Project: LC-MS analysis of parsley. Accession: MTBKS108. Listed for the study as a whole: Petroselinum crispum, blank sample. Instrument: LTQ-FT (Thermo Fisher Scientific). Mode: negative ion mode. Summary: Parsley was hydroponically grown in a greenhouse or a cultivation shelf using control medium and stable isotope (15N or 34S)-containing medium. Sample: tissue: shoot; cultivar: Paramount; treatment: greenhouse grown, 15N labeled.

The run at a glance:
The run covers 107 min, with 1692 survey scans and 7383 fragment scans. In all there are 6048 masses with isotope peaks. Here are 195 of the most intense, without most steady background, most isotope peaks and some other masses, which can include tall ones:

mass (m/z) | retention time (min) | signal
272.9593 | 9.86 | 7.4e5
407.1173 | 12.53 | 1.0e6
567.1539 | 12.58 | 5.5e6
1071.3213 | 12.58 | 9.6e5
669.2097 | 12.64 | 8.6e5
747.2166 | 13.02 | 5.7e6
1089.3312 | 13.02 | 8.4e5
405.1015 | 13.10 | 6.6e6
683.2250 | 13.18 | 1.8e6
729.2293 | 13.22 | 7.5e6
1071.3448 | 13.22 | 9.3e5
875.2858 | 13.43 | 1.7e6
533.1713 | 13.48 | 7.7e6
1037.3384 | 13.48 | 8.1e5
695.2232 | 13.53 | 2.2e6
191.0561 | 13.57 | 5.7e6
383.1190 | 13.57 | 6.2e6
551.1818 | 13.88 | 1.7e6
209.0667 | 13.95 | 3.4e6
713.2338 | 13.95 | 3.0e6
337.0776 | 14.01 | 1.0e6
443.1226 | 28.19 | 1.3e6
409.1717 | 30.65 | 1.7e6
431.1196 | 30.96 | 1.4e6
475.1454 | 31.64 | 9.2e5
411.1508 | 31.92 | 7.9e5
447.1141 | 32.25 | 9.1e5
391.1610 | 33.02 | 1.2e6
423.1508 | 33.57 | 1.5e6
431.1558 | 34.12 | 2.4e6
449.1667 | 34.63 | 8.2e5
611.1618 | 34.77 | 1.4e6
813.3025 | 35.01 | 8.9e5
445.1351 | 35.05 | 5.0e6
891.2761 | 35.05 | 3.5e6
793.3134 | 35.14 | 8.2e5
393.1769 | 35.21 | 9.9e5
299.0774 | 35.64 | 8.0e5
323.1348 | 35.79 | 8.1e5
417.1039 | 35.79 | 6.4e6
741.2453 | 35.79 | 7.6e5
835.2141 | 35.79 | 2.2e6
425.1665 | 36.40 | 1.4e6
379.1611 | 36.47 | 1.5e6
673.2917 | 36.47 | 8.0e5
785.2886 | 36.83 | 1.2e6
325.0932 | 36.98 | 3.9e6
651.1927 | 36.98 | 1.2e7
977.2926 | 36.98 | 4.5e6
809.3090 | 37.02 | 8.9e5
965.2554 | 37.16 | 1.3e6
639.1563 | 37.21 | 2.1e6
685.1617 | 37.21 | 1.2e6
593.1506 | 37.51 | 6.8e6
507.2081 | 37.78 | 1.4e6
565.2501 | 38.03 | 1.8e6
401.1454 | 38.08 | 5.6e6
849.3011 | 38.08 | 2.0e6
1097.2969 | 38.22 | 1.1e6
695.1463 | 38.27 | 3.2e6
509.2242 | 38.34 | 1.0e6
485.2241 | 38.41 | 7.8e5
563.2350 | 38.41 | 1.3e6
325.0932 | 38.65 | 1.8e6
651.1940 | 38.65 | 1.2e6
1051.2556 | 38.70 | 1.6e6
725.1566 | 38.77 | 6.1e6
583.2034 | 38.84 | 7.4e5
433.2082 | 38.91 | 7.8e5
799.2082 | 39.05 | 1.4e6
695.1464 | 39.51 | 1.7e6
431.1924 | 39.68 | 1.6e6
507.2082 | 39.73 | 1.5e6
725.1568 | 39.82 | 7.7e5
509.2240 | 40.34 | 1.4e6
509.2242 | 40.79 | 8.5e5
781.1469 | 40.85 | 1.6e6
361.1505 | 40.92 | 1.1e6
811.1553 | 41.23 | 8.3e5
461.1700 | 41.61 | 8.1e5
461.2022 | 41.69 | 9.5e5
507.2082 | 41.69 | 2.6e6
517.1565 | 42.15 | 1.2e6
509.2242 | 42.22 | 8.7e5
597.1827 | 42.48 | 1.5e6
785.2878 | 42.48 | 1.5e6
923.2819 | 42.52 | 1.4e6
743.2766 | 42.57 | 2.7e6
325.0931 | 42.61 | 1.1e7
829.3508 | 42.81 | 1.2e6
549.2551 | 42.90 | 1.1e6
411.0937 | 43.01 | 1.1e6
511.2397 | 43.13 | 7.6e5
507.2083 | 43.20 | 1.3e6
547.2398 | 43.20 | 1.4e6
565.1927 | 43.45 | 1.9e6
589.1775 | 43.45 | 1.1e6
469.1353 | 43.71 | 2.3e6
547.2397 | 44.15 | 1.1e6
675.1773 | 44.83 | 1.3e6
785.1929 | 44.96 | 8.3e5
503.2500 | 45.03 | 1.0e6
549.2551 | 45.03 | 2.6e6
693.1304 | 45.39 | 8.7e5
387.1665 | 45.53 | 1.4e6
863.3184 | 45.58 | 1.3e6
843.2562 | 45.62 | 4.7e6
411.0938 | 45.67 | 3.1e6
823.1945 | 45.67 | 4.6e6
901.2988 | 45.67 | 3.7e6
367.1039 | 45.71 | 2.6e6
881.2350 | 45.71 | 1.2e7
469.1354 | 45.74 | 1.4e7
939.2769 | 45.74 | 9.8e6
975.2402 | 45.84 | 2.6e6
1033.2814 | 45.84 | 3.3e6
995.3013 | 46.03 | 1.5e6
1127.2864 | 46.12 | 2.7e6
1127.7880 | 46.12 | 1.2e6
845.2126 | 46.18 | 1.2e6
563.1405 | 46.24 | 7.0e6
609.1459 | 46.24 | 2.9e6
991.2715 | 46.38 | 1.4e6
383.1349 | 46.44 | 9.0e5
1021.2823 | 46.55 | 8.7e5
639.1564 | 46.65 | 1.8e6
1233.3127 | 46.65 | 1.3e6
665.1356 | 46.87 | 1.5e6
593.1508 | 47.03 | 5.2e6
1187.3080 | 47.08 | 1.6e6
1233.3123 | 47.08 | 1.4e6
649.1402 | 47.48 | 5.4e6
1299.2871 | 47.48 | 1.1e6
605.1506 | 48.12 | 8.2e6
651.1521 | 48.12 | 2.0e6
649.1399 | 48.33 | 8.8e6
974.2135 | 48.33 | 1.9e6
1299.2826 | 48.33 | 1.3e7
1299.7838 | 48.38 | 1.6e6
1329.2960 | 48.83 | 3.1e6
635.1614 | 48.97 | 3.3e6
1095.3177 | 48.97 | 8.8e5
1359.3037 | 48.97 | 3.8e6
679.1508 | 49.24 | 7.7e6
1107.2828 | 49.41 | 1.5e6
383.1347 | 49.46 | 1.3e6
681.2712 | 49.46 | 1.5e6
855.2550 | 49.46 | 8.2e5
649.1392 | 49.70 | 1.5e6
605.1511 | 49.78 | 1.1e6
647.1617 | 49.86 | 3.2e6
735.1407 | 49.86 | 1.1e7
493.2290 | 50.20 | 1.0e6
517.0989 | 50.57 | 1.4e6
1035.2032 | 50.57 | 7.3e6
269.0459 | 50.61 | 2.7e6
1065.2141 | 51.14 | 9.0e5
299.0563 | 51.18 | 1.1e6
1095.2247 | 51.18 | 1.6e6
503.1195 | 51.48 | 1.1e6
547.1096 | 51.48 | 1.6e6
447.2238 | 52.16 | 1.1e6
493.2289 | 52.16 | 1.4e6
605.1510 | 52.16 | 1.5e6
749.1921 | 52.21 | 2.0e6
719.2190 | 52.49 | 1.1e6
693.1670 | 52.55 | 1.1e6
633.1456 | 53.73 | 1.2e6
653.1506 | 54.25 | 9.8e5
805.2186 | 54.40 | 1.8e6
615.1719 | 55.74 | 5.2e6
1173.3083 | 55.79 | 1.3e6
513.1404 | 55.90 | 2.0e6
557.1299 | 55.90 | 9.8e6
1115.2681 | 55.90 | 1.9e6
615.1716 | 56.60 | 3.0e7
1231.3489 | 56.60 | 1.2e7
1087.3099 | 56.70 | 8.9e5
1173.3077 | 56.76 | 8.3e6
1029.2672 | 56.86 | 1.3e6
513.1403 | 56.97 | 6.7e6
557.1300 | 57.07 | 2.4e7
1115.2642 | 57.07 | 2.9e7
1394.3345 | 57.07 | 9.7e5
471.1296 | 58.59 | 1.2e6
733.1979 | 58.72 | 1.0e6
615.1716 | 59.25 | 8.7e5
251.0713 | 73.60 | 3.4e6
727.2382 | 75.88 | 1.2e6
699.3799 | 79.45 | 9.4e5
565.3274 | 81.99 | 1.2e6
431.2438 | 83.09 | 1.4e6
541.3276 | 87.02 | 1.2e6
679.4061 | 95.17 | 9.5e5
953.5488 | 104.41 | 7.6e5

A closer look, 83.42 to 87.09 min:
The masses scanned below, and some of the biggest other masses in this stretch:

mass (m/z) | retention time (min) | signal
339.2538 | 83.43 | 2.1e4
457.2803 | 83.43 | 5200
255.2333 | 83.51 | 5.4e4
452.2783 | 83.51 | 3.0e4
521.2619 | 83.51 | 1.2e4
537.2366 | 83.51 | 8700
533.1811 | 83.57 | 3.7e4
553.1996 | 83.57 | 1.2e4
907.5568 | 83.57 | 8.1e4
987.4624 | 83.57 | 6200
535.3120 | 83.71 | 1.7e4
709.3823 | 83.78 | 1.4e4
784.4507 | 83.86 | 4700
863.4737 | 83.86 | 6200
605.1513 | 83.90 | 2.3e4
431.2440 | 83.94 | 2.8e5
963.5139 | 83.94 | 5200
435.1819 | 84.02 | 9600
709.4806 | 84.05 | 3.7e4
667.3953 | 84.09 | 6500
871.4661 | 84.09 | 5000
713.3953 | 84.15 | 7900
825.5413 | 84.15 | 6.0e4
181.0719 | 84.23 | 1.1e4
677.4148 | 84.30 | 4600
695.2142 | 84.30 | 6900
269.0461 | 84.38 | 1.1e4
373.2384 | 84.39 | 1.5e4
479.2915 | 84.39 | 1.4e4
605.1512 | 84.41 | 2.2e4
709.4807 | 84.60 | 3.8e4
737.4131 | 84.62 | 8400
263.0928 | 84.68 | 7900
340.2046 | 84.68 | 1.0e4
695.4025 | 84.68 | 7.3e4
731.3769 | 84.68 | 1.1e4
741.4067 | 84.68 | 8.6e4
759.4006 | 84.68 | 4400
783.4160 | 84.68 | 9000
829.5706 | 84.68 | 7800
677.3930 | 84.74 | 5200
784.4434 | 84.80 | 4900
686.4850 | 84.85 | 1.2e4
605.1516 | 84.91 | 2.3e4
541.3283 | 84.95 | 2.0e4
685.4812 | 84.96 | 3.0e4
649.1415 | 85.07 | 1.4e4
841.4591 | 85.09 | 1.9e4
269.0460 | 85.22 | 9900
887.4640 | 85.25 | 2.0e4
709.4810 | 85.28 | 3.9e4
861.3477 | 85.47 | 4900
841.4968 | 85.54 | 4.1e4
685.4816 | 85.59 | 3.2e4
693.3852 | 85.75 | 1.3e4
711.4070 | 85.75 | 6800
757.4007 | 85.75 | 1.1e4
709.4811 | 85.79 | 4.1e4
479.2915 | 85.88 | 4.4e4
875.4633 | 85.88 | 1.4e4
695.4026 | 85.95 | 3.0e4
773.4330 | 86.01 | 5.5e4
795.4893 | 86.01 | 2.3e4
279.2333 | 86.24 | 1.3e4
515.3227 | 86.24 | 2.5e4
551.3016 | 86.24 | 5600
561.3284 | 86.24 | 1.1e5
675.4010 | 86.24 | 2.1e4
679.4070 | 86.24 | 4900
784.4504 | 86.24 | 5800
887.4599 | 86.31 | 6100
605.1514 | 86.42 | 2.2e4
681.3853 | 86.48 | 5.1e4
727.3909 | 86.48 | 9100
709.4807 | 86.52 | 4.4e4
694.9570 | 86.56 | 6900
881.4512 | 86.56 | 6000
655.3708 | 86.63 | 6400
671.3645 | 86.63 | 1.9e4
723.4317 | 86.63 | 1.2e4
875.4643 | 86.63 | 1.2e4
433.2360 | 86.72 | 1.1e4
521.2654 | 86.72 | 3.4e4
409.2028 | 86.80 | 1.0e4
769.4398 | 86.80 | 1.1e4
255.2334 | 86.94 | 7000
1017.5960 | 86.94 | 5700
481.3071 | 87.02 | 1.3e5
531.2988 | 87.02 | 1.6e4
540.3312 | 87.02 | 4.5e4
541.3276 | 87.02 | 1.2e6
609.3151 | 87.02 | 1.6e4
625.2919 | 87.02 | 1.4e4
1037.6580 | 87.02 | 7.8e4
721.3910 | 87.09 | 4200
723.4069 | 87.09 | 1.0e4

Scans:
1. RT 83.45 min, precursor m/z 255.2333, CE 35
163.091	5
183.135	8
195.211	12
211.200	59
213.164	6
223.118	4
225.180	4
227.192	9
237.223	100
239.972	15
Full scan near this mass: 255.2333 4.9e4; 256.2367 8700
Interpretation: Tentative composition C16H31O2-.
Annotated peaks:
- 237.223 = C16H29O- (H2O lost)
- 195.211 = C14H27- (C2H4O2 lost)

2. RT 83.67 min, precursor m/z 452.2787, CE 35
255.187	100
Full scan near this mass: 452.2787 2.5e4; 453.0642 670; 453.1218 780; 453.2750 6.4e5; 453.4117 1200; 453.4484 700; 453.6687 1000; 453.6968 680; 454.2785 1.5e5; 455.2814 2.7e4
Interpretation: Tentative composition C21H43NO7P-. This scan alone may not settle the call.

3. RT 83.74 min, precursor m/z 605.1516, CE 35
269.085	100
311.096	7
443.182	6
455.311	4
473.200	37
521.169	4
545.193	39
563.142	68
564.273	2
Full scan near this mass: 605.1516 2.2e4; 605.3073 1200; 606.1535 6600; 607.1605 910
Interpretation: Ion formula C28H29O15-; adduct and structure open. This scan alone may not settle the call. Much of the strong signal is not assigned to this ion.

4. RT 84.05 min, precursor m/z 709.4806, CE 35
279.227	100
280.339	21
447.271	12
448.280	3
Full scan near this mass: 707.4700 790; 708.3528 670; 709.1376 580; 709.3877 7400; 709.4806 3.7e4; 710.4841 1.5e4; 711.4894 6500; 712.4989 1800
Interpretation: Tentative composition C40H70O8P-. This scan alone may not settle the call.

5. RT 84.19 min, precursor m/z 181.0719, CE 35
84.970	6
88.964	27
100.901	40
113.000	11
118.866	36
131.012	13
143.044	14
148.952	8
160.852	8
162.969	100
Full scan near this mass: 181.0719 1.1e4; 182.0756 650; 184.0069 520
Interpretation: Tentative composition C6H13O6-. Much of the strong signal is not assigned to this ion.

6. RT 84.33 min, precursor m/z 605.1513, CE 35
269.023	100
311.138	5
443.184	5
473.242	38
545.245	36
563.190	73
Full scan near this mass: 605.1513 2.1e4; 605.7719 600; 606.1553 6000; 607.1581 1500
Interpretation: Ion formula C28H29O15-; adduct and structure open. This scan alone may not settle the call. Much of the strong signal is not assigned to this ion.

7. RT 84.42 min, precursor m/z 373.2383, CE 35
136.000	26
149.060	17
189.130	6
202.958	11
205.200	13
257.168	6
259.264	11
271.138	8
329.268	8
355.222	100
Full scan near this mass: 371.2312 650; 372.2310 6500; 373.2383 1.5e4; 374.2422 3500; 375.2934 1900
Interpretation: Tentative composition C23H33O4-.

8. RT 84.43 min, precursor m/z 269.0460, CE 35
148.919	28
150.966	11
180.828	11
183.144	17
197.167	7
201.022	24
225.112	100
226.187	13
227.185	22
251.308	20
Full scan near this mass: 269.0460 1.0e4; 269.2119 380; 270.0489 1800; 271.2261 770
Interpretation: Ion formula C15H9O5-; adduct and structure open. May be an in-source fragment. Much of the strong signal is not assigned to this ion.

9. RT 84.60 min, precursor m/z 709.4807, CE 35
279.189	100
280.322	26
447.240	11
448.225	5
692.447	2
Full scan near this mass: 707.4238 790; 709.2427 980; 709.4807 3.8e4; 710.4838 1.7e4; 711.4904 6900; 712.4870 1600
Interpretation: Likely formula C40H71O8P ([M-H]-, ion C40H70O8P-). Class: Glycerophospholipids. This scan alone may not settle the call.

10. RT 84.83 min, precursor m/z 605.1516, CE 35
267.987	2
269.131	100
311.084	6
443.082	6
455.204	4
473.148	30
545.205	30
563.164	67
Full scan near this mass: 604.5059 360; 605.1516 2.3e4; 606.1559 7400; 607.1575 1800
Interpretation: Tentative composition C28H29O15-. This scan alone may not settle the call.

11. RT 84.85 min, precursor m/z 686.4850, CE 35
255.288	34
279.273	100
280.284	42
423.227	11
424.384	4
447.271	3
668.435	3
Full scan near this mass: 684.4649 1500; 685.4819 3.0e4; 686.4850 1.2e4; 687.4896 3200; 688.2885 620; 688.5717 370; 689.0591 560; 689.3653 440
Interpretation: Tentative composition C38H70O8P-. What was isolated is the M+1 isotope of that ion.

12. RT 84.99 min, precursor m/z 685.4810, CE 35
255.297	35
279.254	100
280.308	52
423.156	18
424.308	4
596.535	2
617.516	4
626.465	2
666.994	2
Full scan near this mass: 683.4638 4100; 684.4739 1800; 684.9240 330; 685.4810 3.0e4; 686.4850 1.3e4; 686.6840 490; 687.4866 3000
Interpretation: Tentative composition C38H70O8P-. This scan alone may not settle the call. Much of the strong signal is not assigned to this ion.

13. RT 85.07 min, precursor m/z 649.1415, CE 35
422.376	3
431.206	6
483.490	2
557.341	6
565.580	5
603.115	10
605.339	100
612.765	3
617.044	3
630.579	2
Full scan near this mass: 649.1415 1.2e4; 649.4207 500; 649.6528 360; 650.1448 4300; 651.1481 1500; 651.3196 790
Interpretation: Tentative composition C29H29O17-. This scan alone may not settle the call. Much of the strong signal is not assigned to this ion.

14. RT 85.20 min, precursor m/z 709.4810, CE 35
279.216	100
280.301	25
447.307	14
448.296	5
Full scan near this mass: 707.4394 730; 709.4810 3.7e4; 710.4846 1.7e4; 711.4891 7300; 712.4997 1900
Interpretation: Ion formula C40H70O8P-; adduct and structure open. This scan alone may not settle the call.

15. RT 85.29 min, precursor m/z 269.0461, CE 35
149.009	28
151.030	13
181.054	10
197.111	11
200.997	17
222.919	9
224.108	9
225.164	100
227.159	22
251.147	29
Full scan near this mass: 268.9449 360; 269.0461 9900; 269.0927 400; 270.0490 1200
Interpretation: Tentative composition C15H9O5-. May be an in-source fragment. Much of the strong signal is not assigned to this ion.

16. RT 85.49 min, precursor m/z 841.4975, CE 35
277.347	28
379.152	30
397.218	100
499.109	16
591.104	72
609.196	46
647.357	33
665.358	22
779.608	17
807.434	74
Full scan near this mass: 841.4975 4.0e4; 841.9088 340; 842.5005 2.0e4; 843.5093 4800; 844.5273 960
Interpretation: Tentative composition C44H73O15-. This ion alone may not settle the call. Much of the strong signal is not assigned to this ion.

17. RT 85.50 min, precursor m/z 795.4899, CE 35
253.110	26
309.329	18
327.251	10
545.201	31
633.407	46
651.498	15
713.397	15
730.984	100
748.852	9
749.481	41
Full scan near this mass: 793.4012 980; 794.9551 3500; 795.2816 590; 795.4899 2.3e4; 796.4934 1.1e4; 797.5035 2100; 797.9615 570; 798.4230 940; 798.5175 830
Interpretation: Tentative composition C43H71O13-. Much of the strong signal is not assigned to this ion.

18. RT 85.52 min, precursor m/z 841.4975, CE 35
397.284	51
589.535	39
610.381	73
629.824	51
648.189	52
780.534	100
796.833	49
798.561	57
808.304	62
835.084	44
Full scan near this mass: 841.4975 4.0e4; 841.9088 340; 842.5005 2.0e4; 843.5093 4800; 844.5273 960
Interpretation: Tentative composition C44H73O15-. This ion alone may not settle the call. Much of the strong signal is not assigned to this ion.

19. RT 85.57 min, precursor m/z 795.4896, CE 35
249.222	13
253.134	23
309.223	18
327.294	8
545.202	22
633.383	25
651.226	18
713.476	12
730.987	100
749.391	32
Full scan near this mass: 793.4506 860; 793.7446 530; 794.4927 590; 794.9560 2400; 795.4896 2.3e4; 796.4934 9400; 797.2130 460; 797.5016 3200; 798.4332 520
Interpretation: Tentative composition C43H71O13-. This scan alone may not settle the call. Much of the strong signal is not assigned to this ion.

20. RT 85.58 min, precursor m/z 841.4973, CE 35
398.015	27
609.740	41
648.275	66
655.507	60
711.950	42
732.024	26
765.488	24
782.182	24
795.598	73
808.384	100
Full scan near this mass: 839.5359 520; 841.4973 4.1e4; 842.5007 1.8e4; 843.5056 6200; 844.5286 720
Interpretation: Tentative composition C44H73O15-. This ion alone may not settle the call. Much of the strong signal is not assigned to this ion.

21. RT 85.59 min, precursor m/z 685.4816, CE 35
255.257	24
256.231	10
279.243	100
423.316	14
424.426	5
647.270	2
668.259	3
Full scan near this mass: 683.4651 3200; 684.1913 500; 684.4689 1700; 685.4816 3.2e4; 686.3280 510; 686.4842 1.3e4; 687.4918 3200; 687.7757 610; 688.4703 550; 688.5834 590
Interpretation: Tentative composition C38H70O8P-. This ion alone may not settle the call. Much of the strong signal is not assigned to this ion.

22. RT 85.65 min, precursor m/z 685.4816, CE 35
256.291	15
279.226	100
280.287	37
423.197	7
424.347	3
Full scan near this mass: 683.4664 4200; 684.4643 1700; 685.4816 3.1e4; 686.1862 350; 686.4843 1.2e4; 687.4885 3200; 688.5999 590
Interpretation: [M-H]- of C38H71O8P; a weak lead is CCCCCC=CCC=CCCCCCCCC(=O)OC(COC(=O)CCCCCCCCCCCCCCC)COP(=O)(O)OC or something close to it. This scan alone may not settle the call.

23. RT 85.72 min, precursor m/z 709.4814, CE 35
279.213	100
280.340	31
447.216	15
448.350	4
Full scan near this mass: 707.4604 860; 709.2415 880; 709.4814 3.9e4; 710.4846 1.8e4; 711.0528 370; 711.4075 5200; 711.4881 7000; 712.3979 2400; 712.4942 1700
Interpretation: [M-H]- of C40H71O8P; a weak lead is CCCCCC=CCC=CCCCCCCCC(=O)OCC(COP(=O)(O)OC)OC(=O)CCCCCCCC=CCC=CCCCCC or something close to it. This scan alone may not settle the call.
Annotated peaks:
- 447.216 = C21H36O8P-
- 279.213 = C21H27-

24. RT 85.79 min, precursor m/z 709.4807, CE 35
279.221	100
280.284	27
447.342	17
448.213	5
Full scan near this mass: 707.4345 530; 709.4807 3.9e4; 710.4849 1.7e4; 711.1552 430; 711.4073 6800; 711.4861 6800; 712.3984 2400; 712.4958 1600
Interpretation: Tentative composition C40H70O8P-. This scan alone may not settle the call. Much of the strong signal is not assigned to this ion.

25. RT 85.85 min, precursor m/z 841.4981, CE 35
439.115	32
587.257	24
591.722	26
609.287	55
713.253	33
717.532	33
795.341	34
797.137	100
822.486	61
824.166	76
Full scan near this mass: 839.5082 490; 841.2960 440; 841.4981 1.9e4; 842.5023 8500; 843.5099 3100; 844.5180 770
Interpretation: Tentative composition C44H73O15-. This ion alone may not settle the call. Much of the strong signal is not assigned to this ion.

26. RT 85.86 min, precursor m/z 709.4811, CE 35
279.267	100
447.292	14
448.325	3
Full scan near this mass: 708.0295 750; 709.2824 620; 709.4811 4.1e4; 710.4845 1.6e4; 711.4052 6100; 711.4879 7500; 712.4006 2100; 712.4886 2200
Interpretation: Tentative composition C40H70O8P-. This scan alone may not settle the call.

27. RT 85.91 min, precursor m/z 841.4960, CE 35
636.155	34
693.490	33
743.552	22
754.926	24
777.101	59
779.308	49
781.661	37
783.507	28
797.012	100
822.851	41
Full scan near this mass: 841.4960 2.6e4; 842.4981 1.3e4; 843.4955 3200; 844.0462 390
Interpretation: Tentative composition C44H73O15-. This ion alone may not settle the call. Much of the strong signal is not assigned to this ion.

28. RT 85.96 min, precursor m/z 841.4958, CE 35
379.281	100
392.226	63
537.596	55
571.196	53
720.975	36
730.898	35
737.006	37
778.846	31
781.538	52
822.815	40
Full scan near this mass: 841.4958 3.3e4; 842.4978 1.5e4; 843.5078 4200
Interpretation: Tentative composition C44H73O15-. This ion alone may not settle the call. Much of the strong signal is not assigned to this ion.

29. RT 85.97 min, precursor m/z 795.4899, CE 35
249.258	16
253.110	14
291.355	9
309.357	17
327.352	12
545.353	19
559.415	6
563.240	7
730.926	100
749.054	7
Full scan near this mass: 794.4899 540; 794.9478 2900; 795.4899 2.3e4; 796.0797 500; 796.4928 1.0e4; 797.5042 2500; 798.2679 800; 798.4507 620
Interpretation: Tentative composition C43H71O13-. This scan alone may not settle the call. Much of the strong signal is not assigned to this ion.

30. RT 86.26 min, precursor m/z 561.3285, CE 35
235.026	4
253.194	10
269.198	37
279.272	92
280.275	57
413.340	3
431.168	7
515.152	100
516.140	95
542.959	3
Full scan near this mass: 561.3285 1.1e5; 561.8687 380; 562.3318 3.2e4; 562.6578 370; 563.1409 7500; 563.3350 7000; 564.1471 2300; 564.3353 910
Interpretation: Tentative composition C28H49O11-. This ion alone may not settle the call. Much of the strong signal is not assigned to this ion.

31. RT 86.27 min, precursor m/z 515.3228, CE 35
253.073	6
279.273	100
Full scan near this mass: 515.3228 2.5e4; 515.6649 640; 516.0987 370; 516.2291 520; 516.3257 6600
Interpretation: Elutes with scan 30, and together they fit one molecule, C27H48O9, as [M+HCOO]- there and [M-H]- here. The ion is then C27H47O9-.

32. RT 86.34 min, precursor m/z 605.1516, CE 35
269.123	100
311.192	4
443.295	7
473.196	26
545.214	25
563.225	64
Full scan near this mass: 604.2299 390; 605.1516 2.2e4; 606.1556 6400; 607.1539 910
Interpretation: Tentative composition C28H29O15-. This scan alone may not settle the call. Much of the strong signal is not assigned to this ion.

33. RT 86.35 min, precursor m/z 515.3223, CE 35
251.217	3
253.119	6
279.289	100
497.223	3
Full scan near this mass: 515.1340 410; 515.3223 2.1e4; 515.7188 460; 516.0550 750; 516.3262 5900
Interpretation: Elutes with scan 30, and the two masses fit one molecule, C27H48O9, as [M+HCOO]- there and [M-H]- here. So this ion is probably C27H47O9-.

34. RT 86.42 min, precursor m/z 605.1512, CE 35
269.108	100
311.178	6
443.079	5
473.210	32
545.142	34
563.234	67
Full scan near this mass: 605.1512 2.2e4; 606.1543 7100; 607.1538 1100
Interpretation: Tentative composition C28H29O15-. This scan alone may not settle the call. Much of the strong signal is not assigned to this ion.

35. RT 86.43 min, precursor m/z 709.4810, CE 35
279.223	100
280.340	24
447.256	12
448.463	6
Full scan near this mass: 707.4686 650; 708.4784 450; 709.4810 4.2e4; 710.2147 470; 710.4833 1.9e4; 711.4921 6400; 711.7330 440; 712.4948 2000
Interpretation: Tentative composition C40H70O8P-. This scan alone may not settle the call.

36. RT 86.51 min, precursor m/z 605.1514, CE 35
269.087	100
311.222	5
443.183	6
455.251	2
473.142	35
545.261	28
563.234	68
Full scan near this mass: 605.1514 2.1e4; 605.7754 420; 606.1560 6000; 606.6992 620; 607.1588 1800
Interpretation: Tentative composition C28H29O15-.

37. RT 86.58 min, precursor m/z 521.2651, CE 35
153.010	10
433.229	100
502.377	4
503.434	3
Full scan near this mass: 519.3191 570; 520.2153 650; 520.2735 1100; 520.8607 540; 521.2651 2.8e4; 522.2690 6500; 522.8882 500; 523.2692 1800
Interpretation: Formula candidates: C22H41N4O8S-, score 0.50. Top candidate: [M-H]- of C22H42N4O8S.

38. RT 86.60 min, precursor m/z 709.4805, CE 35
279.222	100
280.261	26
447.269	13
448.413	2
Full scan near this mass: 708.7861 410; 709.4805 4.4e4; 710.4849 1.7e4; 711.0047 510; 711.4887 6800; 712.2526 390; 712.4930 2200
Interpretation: Tentative composition C40H70O8P-. This scan alone may not settle the call. Much of the strong signal is not assigned to this ion.

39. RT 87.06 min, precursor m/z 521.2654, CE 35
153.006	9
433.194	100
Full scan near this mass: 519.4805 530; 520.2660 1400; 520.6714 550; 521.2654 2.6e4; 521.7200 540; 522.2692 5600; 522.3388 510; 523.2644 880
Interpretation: Formula candidates: C22H43N4O6P2-, score 0.25.

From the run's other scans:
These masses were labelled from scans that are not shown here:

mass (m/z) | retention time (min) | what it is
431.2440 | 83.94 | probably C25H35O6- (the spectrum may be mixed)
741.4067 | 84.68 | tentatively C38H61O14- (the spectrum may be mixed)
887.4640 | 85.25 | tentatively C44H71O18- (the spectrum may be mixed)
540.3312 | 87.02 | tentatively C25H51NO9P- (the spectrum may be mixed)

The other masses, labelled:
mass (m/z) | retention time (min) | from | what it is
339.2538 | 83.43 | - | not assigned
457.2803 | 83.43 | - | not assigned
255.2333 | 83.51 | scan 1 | tentatively C16H31O2-
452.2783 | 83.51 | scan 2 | tentatively C21H43NO7P-
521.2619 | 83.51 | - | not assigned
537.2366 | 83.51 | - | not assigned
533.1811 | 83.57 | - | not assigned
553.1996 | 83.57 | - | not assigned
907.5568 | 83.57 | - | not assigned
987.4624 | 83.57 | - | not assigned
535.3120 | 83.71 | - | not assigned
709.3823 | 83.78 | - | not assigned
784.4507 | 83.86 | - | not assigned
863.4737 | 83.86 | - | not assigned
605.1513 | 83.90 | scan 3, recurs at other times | probably C28H29O15- (the spectrum may be mixed) (perhaps background, or a peak's tail)
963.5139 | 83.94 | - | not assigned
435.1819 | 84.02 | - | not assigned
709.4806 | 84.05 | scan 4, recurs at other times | tentatively C40H70O8P- (perhaps background, or a peak's tail)
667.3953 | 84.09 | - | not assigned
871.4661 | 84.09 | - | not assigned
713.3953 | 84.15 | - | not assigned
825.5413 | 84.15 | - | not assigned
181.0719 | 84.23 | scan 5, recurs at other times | tentatively C6H13O6- (the spectrum may be mixed) (perhaps background, or a peak's tail)
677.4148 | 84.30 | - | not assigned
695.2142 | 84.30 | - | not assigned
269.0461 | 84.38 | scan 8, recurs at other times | probably C15H9O5- (the spectrum may be mixed) (perhaps background, or a peak's tail)
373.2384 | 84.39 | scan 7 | tentatively C23H33O4-
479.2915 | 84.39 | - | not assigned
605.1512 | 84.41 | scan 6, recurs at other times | probably C28H29O15- (the spectrum may be mixed) (perhaps background, or a peak's tail)
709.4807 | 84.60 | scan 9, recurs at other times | probably C40H71O8P [M-H]- (perhaps background, or a peak's tail)
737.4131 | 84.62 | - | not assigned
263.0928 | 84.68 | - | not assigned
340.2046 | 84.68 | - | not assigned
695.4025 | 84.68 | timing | probably [M-H]- of the molecule that gives 741.4067 (tentatively C37H60O12)
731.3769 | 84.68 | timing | probably [M+Cl]- of the molecule that gives 741.4067 (tentatively C37H60O12)
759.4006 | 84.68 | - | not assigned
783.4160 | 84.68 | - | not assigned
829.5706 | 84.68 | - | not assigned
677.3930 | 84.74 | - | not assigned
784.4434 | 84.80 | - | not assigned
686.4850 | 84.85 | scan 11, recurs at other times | perhaps an isotope peak of C38H70O8P- (perhaps background, or a peak's tail)
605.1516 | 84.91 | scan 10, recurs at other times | tentatively C28H29O15- (perhaps background, or a peak's tail)
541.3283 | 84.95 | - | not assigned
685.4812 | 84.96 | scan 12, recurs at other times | tentatively C38H70O8P- (the spectrum may be mixed) (perhaps background, or a peak's tail)
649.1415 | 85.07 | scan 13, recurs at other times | tentatively C29H29O17- (the spectrum may be mixed) (perhaps background, or a peak's tail)
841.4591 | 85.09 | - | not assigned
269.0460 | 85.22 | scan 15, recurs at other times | tentatively C15H9O5- (the spectrum may be mixed) (perhaps background, or a peak's tail)
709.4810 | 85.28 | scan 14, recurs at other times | probably C40H70O8P- (perhaps background, or a peak's tail)
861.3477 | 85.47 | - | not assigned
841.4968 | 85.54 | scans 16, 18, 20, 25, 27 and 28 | tentatively C44H73O15- (the spectrum may be mixed)
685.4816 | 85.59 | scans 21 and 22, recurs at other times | tentatively CCCCCC=CCC=CCCCCCCCC(=O)OC(COC(=O)CCCCCCCCCCCCCCC)COP(=O)(O)OC or an isomer, C38H71O8P [M-H]- (perhaps background, or a peak's tail)
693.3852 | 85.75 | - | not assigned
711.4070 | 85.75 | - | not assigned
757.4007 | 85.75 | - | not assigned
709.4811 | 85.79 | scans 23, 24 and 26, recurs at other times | tentatively CCCCCC=CCC=CCCCCCCCC(=O)OCC(COP(=O)(O)OC)OC(=O)CCCCCCCC=CCC=CCCCCC or an isomer, C40H71O8P [M-H]- (perhaps background, or a peak's tail)
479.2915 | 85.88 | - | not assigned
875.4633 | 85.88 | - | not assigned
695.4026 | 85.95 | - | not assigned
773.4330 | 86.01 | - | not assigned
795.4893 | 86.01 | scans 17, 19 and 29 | tentatively C43H71O13- (the spectrum may be mixed)
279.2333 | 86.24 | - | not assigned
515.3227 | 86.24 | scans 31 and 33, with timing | probably [M-H]- of the molecule that gives 561.3284 (tentatively C27H48O9)
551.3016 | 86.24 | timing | probably [M+Cl]- of the molecule that gives 561.3284 (tentatively C27H48O9)
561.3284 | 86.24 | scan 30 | tentatively C28H49O11- (the spectrum may be mixed), which with 515.3227 and 551.3016 fits [M+HCOO]- of C27H48O9
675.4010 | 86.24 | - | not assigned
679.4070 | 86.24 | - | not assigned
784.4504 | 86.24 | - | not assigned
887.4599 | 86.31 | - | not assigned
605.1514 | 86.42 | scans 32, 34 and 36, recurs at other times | tentatively C28H29O15- (the spectrum may be mixed) (perhaps background, or a peak's tail)
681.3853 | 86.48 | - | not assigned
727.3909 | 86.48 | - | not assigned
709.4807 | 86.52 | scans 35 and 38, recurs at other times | tentatively C40H70O8P- (perhaps background, or a peak's tail)
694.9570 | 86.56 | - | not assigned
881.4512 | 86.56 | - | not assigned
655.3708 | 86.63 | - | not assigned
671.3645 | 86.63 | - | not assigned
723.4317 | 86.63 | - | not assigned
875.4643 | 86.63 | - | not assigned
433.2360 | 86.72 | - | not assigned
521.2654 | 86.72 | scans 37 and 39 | not assigned
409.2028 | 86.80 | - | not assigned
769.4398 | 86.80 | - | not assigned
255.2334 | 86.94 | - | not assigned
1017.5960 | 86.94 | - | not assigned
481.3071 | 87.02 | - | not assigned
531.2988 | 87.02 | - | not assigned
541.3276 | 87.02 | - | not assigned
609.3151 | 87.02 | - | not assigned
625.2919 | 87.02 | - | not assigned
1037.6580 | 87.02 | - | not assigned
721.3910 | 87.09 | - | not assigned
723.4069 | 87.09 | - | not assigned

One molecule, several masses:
- At 84.68 min, 3 masses probably come from one molecule, C37H60O12: 741.4067 [M+HCOO]-, 695.4025 [M-H]- and 731.3769 [M+Cl]-.
- At 86.24 min, 3 masses probably come from one molecule, C27H48O9: 561.3284 [M+HCOO]-, 515.3227 [M-H]- and 551.3016 [M+Cl]-.